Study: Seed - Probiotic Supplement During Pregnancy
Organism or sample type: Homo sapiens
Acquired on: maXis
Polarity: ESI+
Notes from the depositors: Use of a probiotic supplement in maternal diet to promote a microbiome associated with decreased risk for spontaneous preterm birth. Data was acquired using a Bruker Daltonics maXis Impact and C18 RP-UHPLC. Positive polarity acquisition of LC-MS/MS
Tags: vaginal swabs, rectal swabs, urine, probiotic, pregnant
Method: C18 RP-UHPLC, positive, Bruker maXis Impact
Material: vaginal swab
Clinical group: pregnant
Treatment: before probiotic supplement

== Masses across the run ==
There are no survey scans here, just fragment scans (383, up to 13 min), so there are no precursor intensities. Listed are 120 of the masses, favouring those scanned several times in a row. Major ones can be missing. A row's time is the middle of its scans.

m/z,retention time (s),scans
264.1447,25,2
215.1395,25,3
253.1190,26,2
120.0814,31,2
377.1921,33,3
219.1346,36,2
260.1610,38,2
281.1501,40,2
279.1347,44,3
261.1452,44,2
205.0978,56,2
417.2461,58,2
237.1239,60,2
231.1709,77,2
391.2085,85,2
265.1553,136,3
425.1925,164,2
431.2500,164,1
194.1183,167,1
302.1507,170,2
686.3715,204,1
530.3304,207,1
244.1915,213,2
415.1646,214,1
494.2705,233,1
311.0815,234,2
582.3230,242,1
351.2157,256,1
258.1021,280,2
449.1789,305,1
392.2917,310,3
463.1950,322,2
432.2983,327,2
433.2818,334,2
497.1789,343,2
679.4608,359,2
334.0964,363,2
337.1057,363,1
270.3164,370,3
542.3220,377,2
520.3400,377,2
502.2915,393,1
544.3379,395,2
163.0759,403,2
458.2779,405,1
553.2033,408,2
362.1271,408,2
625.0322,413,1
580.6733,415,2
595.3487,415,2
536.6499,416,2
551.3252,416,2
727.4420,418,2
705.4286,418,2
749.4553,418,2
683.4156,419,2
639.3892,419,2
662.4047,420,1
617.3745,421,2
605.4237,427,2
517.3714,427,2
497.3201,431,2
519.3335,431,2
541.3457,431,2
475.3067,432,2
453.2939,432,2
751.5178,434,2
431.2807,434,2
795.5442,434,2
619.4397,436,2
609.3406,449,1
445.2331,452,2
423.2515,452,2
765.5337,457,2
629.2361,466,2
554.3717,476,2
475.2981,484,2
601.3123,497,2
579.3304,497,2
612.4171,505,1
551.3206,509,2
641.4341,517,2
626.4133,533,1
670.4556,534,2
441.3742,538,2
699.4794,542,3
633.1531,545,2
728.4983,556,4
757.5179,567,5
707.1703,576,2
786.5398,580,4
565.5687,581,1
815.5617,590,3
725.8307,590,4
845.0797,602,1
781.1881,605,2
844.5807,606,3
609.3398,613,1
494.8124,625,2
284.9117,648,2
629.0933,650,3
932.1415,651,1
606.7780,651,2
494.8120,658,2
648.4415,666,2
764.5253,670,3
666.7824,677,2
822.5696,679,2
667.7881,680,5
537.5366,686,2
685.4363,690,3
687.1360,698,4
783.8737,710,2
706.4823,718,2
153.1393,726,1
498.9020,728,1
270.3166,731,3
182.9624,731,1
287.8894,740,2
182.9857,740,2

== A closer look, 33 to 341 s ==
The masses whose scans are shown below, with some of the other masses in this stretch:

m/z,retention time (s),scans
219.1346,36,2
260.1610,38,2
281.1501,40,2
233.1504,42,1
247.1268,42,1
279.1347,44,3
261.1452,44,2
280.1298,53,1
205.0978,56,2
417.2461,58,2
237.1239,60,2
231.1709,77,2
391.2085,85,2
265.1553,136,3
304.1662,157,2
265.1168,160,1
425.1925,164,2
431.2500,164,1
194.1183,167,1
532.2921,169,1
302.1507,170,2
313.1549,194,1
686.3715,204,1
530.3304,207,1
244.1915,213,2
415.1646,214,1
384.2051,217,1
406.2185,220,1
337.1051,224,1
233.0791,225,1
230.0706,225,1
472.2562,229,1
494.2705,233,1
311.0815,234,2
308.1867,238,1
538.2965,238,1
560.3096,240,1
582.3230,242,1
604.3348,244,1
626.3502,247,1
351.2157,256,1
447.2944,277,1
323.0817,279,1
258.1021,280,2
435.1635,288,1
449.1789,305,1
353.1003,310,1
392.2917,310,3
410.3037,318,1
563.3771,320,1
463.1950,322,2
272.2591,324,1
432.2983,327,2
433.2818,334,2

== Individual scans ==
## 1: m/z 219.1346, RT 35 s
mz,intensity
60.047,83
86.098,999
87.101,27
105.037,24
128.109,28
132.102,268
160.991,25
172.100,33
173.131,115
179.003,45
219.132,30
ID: Best ion formula, uncertain: C9H19N2O4+. The call may need more than this one scan.
Annotated peaks:
86.098 = C5H12N+
132.102 = C6H14NO2+ loss of C3H5NO2

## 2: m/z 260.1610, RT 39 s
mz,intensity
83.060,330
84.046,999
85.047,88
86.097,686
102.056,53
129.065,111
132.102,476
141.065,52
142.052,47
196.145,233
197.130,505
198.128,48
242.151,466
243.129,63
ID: Tentatively Gln-Leu, CC(C)CC(NC(=O)C(N)CCC(N)=O)C(=O)O or a related isomer (C11H21N3O4, [M+H]+). Likely class: Carboxylic acids and derivatives.
Annotated peaks:
83.060 = C4H7N2+
84.046 = C4H6NO+
86.097 = C5H12N+
102.056 = C4H8NO2+
132.102 = C6H14NO2+
196.145 = C10H18N3O+ loss of CH2O2 + H2O
197.130 = C10H17N2O2+ loss of CH5NO2
242.151 = C11H20N3O3+ loss of H2O

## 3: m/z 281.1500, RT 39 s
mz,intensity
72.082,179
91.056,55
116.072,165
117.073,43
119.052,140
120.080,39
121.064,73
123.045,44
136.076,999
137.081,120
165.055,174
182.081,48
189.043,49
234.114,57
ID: Tentatively Val-Tyr, CC(C)C(N)C(=O)NC(Cc1ccc(O)cc1)C(=O)O or a related isomer (C14H20N2O4, [M+H]+).
Structure candidates for C14H20N2O4 [M+H]+, most likely first:
0.22 Val-Tyr, CC(C)C(N)C(=O)NC(Cc1ccc(O)cc1)C(=O)O
0.05 Tyrosyl-Valine, CC(C)C(NC(=O)C(N)Cc1ccc(O)cc1)C(=O)O
0.73 not listed
Annotated peaks:
72.082 = C4H10N+
91.056 = C7H7+
123.045 = C7H7O2+
136.076 = C8H10NO+
165.055 = C9H9O3+
182.081 = C9H12NO3+ loss of C5H9NO
234.114 = C13H16NO3+ loss of CH5NO

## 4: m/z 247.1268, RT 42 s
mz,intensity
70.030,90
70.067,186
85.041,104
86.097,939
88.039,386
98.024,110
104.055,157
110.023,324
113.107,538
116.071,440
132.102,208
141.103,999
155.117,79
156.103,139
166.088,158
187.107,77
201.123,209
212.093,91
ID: Small ions: 132.102 C6H14NO2+, 86.097 C5H12N+. Often a marker: 86.097 (leucine or isoleucine immonium); isomers are possible.

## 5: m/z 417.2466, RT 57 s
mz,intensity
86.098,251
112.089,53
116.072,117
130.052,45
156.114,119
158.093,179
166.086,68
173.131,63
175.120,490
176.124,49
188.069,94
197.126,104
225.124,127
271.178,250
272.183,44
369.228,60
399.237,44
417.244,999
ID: Small ions: 158.093 C6H12N3O2+, 156.114 C7H14N3O+, 116.072 C5H10NO2+.

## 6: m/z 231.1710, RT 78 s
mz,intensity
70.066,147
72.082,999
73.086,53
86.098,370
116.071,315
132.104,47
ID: Best ion formula, uncertain: C11H23N2O3+. The call may need more than this one scan.
Annotated peaks:
70.066 = C4H8N+
72.082 = C4H10N+
86.098 = C5H12N+
116.071 = C5H10NO2+

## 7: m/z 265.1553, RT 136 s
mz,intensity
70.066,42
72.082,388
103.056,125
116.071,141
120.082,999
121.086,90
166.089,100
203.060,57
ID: Ion C14H21N2O3+, likely [M+H]+ of C14H20N2O3; structure open.
Structure candidates for C14H20N2O3 [M+H]+, most likely first:
0.10 Valylphenylalanine, CC(C)C(N)C(=O)NC(Cc1ccccc1)C(=O)O
0.90 not listed
Annotated peaks:
70.066 = C4H8N+
72.082 = C4H10N+
116.071 = C5H10NO2+
120.082 = C8H10N+

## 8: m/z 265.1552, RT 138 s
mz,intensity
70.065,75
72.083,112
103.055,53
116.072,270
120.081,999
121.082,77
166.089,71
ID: Ion C14H21N2O3+, likely [M+H]+ of C14H20N2O3; structure open.
Structure candidates for C14H20N2O3 [M+H]+, most likely first:
0.10 Valylphenylalanine, CC(C)C(N)C(=O)NC(Cc1ccccc1)C(=O)O
0.90 not listed
Annotated peaks:
70.065 = C4H8N+
103.055 = C8H7+
116.072 = C5H10NO2+
120.081 = C8H10N+

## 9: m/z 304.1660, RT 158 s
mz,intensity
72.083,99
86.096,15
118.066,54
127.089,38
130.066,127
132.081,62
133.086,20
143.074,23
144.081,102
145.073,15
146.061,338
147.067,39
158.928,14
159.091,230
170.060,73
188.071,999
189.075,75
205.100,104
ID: Tentatively Val-trp, CC(C)C(N)C(=O)NC(Cc1c[nH]c2ccccc12)C(=O)O or a related isomer (C16H21N3O3, [M+H]+).
Annotated peaks:
118.066 = C8H8N+
130.066 = C9H8N+
132.081 = C9H10N+
144.081 = C10H10N+
146.061 = C9H8NO+
170.060 = C11H8NO+
188.071 = C11H10NO2+

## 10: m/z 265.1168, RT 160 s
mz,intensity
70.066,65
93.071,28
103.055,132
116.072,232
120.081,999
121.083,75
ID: Ion C11H18N2NaO4+, likely [M+Na]+ of C11H18N2O4; structure open. This ion alone may not settle the call.
Annotated peaks:
70.066 = C4H8N+
103.055 = C8H7+
116.072 = C5H10NO2+
120.081 = C8H10N+

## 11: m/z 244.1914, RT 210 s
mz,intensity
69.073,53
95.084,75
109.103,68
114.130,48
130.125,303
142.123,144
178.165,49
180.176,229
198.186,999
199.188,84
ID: Ion C13H26NO3+, likely [M+H]+ of C13H25NO3; structure open. Likely class: Carboxylic acids and derivatives. This scan alone may not settle the call.
Annotated peaks:
142.123 = C8H16NO+
180.176 = C12H22N+ loss of CH2O2 + H2O
198.186 = C12H24NO+ loss of CH2O2

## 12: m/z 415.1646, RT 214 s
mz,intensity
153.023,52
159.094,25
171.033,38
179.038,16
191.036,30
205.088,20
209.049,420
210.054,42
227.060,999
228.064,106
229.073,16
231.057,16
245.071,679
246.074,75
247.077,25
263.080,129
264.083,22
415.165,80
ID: Likely metal adduct ion. This scan alone may not settle the call.

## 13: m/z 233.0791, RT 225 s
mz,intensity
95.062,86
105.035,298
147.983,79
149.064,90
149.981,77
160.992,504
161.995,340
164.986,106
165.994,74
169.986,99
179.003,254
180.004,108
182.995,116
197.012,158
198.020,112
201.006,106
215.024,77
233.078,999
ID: Composition C11H14NaO4+; not identified further. Much of the strong signal is not assigned to this ion.

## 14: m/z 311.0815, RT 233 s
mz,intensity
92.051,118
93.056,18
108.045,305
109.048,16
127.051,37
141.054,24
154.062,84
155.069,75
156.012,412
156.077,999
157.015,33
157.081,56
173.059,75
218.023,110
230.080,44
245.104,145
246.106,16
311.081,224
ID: [M+H]+ of C12H14N4O4S, probably Sulfadimethoxine, COc1cc(NS(=O)(=O)c2ccc(N)cc2)nc(OC)n1.
Structure candidates for C12H14N4O4S [M+H]+, most likely first:
0.79 Sulfadimethoxine, COc1cc(NS(=O)(=O)c2ccc(N)cc2)nc(OC)n1
0.09 sulphamoprine, COc1cc(OC)nc(NS(=O)(=O)c2ccc(N)cc2)n1
0.05 Sulfadoxine, COc1ncnc(NS(=O)(=O)c2ccc(N)cc2)c1OC
0.07 not listed
Annotated peaks:
92.051 = C6H6N+ from *c1ccc(N)cc1
108.045 = C6H6NO+
154.062 = C6H8N3O2+ from *Nc1cc(OC)nc(OC)n1
156.012 = C6H6NO2S+ from *S(=O)(=O)c1ccc(N)cc1
156.077 = C6H10N3O2+ from *Nc1cc(OC)nc(OC)n1
218.023 = C6H8N3O4S+ from *S(=O)(=O)Nc1cc(OC)nc(OC)n1
245.104 = C12H13N4O2+ loss of H2O2S
311.081 = precursor

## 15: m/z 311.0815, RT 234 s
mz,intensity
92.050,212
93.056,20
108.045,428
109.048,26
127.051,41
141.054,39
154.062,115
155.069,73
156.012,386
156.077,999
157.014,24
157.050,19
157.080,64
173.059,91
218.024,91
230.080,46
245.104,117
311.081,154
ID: [M+H]+ of C12H14N4O4S, probably Sulfadimethoxine, COc1cc(NS(=O)(=O)c2ccc(N)cc2)nc(OC)n1.
Structure candidates for C12H14N4O4S [M+H]+, most likely first:
0.79 Sulfadimethoxine, COc1cc(NS(=O)(=O)c2ccc(N)cc2)nc(OC)n1
0.09 sulphamoprine, COc1cc(OC)nc(NS(=O)(=O)c2ccc(N)cc2)n1
0.05 Sulfadoxine, COc1ncnc(NS(=O)(=O)c2ccc(N)cc2)c1OC
0.07 not listed
Annotated peaks:
92.050 = C6H6N+ from *c1ccc(N)cc1
108.045 = C6H6NO+
127.051 = C5H7N2O2+
154.062 = C6H8N3O2+ from *Nc1cc(OC)nc(OC)n1
156.012 = C6H6NO2S+ from *S(=O)(=O)c1ccc(N)cc1
156.077 = C6H10N3O2+ from *Nc1cc(OC)nc(OC)n1
218.024 = C6H8N3O4S+ from *S(=O)(=O)Nc1cc(OC)nc(OC)n1
245.104 = C12H13N4O2+ loss of H2O2S
311.081 = precursor

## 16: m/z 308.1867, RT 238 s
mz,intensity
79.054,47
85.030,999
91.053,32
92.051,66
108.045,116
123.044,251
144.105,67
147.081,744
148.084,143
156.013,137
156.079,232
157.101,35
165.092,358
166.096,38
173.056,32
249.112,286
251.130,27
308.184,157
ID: Tentatively the lipid CAR 10:4 (C17H25NO4, [M+H]+). This scan alone may not settle the call.
Annotated peaks:
79.054 = C6H7+
85.030 = C4H5O2+
108.045 = C6H6NO+
123.044 = C7H7O2+
147.081 = C10H11O+
165.092 = C10H13O2+
308.184 = precursor

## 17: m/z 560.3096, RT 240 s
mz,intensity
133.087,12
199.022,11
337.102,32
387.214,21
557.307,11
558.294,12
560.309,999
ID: Best ion formula, uncertain: C27H46NO11+. This scan alone may not settle the call.

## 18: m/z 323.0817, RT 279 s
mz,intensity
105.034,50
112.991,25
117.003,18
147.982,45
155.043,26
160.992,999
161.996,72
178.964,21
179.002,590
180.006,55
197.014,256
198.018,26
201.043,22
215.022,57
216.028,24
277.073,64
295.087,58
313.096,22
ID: Likely metal adduct ion.

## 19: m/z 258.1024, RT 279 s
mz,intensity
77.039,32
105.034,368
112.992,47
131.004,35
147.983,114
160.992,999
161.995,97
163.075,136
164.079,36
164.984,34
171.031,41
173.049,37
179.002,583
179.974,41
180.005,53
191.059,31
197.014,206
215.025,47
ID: Likely metal adduct ion.

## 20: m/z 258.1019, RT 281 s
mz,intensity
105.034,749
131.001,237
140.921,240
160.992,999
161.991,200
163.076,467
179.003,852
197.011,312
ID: Likely metal adduct ion.

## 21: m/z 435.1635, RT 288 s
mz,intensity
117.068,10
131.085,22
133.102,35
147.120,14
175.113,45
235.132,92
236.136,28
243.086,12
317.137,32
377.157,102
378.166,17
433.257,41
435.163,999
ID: Best ion formula, uncertain: C20H28NaO9+.
Annotated peaks:
133.102 = C10H13+
175.113 = C12H15O+
235.132 = C12H20NaO3+
317.137 = C16H22NaO5+
378.166 = C18H27NaO7+•
435.163 = precursor

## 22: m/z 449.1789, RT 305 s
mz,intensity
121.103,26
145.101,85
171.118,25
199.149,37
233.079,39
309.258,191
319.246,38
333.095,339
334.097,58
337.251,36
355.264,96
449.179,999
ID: Best ion formula, uncertain: C21H30NaO9+.
Annotated peaks:
145.101 = C11H13+
171.118 = C13H15+
199.149 = C15H19+
233.079 = C11H14NaO4+
333.095 = C15H18NaO7+
449.179 = precursor

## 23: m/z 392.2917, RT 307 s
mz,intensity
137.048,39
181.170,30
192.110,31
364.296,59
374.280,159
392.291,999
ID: Best ion formula, uncertain: C22H38N3O3+. This scan alone may not settle the call.

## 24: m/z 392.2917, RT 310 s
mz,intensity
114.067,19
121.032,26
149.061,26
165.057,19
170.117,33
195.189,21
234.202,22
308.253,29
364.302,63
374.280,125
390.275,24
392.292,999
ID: Best ion formula, uncertain: C22H38N3O3+. This scan alone may not settle the call.

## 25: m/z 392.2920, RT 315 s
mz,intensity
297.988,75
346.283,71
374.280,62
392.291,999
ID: Best ion formula, uncertain: C22H38N3O3+. This scan alone may not settle the call.

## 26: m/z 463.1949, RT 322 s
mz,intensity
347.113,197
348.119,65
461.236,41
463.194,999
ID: Best ion formula, uncertain: C22H32NaO9+.
Annotated peaks:
347.113 = C16H20NaO7+
463.194 = precursor

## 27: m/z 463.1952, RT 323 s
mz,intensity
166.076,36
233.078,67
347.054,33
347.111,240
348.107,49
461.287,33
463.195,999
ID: Best ion formula, uncertain: C22H32NaO9+. This scan alone may not settle the call.
Annotated peaks:
347.111 = C16H20NaO7+
463.195 = precursor

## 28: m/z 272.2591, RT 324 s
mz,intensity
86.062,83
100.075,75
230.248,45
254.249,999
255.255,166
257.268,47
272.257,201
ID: Ion C16H34NO2+, likely [M+H]+ of C16H33NO2; structure open.
Structure candidates for C16H33NO2 [M+H]+, most likely first:
0.11 CCCCCCCCCCCCN1CCOC(O)C1 (in silico)
0.89 not listed
Annotated peaks:
230.248 = C14H32NO+ loss of C2H2O
254.249 = C16H32NO+ loss of H2O
272.257 = precursor

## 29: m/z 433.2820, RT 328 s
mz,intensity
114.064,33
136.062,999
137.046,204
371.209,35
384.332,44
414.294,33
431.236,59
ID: Small ions: 137.046 C5H5N4O+, 136.062 C5H6N5+. Often a marker: 136.062 (protonated adenine); isomers are possible.

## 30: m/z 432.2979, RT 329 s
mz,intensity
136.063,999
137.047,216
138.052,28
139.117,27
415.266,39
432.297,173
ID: Ion C23H38N5O3+, likely [M+H]+ of C23H37N5O3; structure open. This scan alone may not settle the call.
Structure candidates for C23H37N5O3 [M+H]+, most likely first:
0.10 O=C(O)CCCCCCCCCCCCCCCCC(=O)Nc1ncnc2nc[nH]c12 (in silico)
0.04 9-(6-aminopurin-9-yl)-8-oxooctadecanoic acid, CCCCCCCCCC(C(=O)CCCCCCC(=O)O)n1cnc2c(N)ncnc21
0.03 10-(6-aminopurin-9-yl)-8-oxooctadecanoic acid, CCCCCCCCC(CC(=O)CCCCCCC(=O)O)n1cnc2c(N)ncnc21
0.83 not listed
Annotated peaks:
136.063 = C5H6N5+
137.047 = C5H5N4O+
432.297 = precursor

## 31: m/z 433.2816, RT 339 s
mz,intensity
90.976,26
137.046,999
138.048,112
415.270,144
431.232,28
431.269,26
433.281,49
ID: Best ion formula, uncertain: C23H37N4O4+.
Annotated peaks:
137.046 = C5H5N4O+
433.281 = precursor

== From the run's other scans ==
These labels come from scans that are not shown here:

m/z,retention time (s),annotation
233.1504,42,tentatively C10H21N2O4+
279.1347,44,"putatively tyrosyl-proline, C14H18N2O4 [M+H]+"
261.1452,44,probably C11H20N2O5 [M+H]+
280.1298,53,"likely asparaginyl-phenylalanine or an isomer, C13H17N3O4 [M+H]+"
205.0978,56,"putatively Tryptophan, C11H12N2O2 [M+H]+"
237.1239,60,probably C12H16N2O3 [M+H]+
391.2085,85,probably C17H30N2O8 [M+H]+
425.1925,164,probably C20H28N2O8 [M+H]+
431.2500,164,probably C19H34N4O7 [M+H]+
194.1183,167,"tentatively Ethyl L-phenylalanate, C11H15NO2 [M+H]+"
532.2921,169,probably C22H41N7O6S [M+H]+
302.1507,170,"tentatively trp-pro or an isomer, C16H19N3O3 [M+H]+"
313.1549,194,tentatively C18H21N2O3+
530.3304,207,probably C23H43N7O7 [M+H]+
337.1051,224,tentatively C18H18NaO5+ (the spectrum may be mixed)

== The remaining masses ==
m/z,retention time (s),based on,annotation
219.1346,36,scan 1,tentatively C9H19N2O4+
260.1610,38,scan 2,"tentatively Gln-Leu or an isomer, C11H21N3O4 [M+H]+"
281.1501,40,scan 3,"tentatively Val-Tyr or an isomer, C14H20N2O4 [M+H]+"
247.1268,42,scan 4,no label
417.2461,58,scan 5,no label
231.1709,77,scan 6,tentatively C11H23N2O3+
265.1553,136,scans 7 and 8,probably C14H20N2O3 [M+H]+
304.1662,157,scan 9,"tentatively Val-trp or an isomer, C16H21N3O3 [M+H]+"
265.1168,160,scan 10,probably C11H18N2O4 [M+Na]+
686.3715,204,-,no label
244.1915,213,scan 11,probably C13H25NO3 [M+H]+
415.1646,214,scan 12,probably a metal adduct ion
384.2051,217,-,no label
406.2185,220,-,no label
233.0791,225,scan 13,probably C11H14NaO4+ (the spectrum may be mixed)
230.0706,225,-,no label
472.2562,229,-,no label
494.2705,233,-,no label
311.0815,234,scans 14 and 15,"likely Sulfadimethoxine, C12H14N4O4S [M+H]+, often an added standard"
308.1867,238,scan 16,"tentatively CAR 10:4, C17H25NO4 [M+H]+"
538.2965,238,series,"probably a PEG-type polymer or detergent, one of a series 44.026 Da apart in neutral mass"
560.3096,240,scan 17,"tentatively C27H46NO11+, in a PEG-type series, so probably a contaminant"
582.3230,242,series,"probably a PEG-type polymer or detergent, one of a series 44.026 Da apart in neutral mass"
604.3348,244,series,"probably a PEG-type polymer or detergent, one of a series 44.026 Da apart in neutral mass"
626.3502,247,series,"probably a PEG-type polymer or detergent, one of a series 44.026 Da apart in neutral mass"
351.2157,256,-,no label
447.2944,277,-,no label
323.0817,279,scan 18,probably a metal adduct ion
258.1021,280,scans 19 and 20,probably a metal adduct ion
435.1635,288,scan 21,tentatively C20H28NaO9+
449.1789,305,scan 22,tentatively C21H30NaO9+
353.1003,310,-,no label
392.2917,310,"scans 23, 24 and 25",tentatively C22H38N3O3+
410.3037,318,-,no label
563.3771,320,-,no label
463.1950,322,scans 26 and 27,tentatively C22H32NaO9+
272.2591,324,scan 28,probably C16H33NO2 [M+H]+
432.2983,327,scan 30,probably C23H37N5O3 [M+H]+
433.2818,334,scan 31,tentatively C23H37N4O4+